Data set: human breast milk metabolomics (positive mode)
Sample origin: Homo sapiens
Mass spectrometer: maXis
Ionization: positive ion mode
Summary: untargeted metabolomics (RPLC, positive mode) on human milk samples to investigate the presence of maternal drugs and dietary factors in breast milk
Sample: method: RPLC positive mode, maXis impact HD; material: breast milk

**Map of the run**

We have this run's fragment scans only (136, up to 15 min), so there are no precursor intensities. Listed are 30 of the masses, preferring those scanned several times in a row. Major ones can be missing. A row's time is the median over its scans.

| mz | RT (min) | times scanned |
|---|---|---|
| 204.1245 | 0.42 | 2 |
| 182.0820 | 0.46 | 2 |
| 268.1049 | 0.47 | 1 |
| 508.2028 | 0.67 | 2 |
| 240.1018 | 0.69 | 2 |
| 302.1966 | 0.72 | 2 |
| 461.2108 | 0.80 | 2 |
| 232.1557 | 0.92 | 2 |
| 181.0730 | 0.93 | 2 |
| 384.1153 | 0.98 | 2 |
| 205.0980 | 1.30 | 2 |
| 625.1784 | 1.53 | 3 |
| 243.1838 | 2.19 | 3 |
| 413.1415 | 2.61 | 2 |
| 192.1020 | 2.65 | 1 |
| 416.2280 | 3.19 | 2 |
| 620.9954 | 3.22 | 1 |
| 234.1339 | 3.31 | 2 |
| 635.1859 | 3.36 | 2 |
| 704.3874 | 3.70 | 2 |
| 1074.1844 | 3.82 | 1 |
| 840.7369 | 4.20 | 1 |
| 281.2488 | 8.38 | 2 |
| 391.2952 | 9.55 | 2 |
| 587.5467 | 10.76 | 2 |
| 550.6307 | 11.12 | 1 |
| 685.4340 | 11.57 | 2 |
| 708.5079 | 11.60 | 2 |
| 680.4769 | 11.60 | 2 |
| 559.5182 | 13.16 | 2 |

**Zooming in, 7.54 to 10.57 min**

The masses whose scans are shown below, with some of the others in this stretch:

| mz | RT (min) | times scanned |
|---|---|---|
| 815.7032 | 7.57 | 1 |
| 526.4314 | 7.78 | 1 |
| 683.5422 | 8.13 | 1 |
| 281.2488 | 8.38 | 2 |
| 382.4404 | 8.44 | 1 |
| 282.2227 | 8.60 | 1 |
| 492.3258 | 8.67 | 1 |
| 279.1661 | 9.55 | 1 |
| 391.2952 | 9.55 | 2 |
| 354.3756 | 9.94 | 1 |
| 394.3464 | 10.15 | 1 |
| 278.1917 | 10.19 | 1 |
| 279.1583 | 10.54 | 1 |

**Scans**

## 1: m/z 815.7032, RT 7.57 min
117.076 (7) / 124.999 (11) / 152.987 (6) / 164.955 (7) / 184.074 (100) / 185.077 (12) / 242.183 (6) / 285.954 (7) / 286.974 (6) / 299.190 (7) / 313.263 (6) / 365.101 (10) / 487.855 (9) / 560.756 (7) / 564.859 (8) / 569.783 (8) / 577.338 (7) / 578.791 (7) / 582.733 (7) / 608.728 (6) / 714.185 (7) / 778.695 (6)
SM 42:1;O2, C47H95N2O6P, [M+H]+; sphingomyelin by its class-specific fragments.
Peak formulas, by exact mass: 184.074: C5H15NO4P+

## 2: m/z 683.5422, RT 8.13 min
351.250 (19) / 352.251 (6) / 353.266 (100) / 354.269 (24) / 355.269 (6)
The ion is C38H76NaO8+. Estimated probability 0.92.
Peak formulas, by exact mass: 351.250: C19H36NaO4+

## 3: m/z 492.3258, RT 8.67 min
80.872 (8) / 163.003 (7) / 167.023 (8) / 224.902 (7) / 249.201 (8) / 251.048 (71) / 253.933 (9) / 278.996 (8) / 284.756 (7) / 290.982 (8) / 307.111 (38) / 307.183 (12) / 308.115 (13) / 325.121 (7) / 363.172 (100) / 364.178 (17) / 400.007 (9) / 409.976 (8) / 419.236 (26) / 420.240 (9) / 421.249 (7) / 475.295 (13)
Tentatively bis(2,4-ditert-butylphenyl) hydrogen phosphate, CC(C)(C)c1ccc(OP(=O)(O)Oc2ccc(C(C)(C)C)cc2C(C)(C)C)c(C(C)(C)C)c1 (C28H43O4P, [M+NH4]+). Estimated probability 0.58. Likely class: Organic phosphoric acids and derivatives. This scan alone may not settle the call.
Possible structures for C28H43O4P [M+NH4]+ (probability): bis(2,4-ditert-butylphenyl) hydrogen phosphate, CC(C)(C)c1ccc(OP(=O)(O)Oc2ccc(C(C)(C)C)cc2C(C)(C)C)c(C(C)(C)C)c1 0.58; bis(2,6-ditert-butylphenyl) hydrogen phosphate, CC(C)(C)c1cccc(C(C)(C)C)c1OP(=O)(O)Oc1c(C(C)(C)C)cccc1C(C)(C)C 0.03; bis(3,5-ditert-butylphenyl) hydrogen phosphate, CC(C)(C)c1cc(OP(=O)(O)Oc2cc(C(C)(C)C)cc(C(C)(C)C)c2)cc(C(C)(C)C)c1 0.03; none of these 0.36
Peak formulas, by exact mass: 307.111: C16H20O4P+ (loss of C12H27N); 363.172: C20H28O4P+ (loss of C8H19N); 419.236: C24H36O4P+ (loss of C4H11N); 421.249: C24H38O4P+ (loss of C4H9N); 475.295: C28H44O4P+ (loss of NH3)

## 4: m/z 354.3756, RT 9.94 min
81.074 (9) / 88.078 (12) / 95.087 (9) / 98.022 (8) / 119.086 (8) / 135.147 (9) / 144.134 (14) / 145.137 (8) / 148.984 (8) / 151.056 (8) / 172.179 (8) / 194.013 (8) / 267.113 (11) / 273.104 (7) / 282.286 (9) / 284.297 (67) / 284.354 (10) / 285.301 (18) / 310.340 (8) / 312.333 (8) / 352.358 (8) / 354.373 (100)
Tentative composition C23H48NO+. This scan alone may not settle the call.

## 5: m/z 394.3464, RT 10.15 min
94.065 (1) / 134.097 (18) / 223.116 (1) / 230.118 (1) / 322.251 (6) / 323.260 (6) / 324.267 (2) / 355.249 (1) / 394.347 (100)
Tentatively DODPA, CC(C)(C)CC(C)(C)c1ccc(Nc2ccc(C(C)(C)CC(C)(C)C)cc2)cc1 (C28H43N, [M+H]+). Estimated probability 0.67. Likely class: Benzene and substituted derivatives.
Possible structures for C28H43N [M+H]+ (probability): DODPA, CC(C)(C)CC(C)(C)c1ccc(Nc2ccc(C(C)(C)CC(C)(C)C)cc2)cc1 0.67; CCCCCC(C)(C)c1ccc(Nc2ccc(C(C)(C)CCCCC)cc2)cc1 0.12; CCC(C)(C)C(C)(C)c1ccc(Nc2ccc(C(C)(C)C(C)(C)CC)cc2)cc1 0.04; none of these 0.17
Peak formulas, by exact mass: 94.065: C6H8N+; 134.097: C9H12N+; 322.251: C23H32N+ (loss of C5H12); 324.267: C23H34N+ (loss of C5H10); 394.347: C28H44N+ precursor

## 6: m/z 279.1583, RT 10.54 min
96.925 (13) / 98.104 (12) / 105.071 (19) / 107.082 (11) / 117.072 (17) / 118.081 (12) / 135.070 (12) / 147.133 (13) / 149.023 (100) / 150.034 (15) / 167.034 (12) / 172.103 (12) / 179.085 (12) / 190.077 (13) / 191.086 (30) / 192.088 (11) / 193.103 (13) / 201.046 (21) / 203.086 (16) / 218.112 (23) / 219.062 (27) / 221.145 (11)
Tentative composition C16H23O4+. Much of the strong signal is not assigned to this ion.

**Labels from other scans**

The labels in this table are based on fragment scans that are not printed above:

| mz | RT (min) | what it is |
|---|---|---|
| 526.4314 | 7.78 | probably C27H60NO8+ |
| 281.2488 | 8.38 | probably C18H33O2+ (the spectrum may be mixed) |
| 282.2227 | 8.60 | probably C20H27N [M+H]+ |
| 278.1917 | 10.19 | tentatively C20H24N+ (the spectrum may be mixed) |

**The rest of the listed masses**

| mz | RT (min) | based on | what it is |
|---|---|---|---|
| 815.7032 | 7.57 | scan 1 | SM 42:1;O2, C47H95N2O6P [M+H]+ |
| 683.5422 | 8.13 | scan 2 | C38H76NaO8+ |
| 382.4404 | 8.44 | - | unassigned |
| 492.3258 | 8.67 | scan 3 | tentatively bis(2,4-ditert-butylphenyl) hydrogen phosphate, C28H43O4P [M+NH4]+, usually a lab contaminant |
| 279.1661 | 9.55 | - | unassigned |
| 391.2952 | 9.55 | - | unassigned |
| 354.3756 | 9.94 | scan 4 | tentatively C23H48NO+ |
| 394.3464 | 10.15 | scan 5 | tentatively DODPA, C28H43N [M+H]+, usually a lab contaminant |
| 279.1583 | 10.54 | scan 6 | tentatively C16H23O4+ (the spectrum may be mixed) |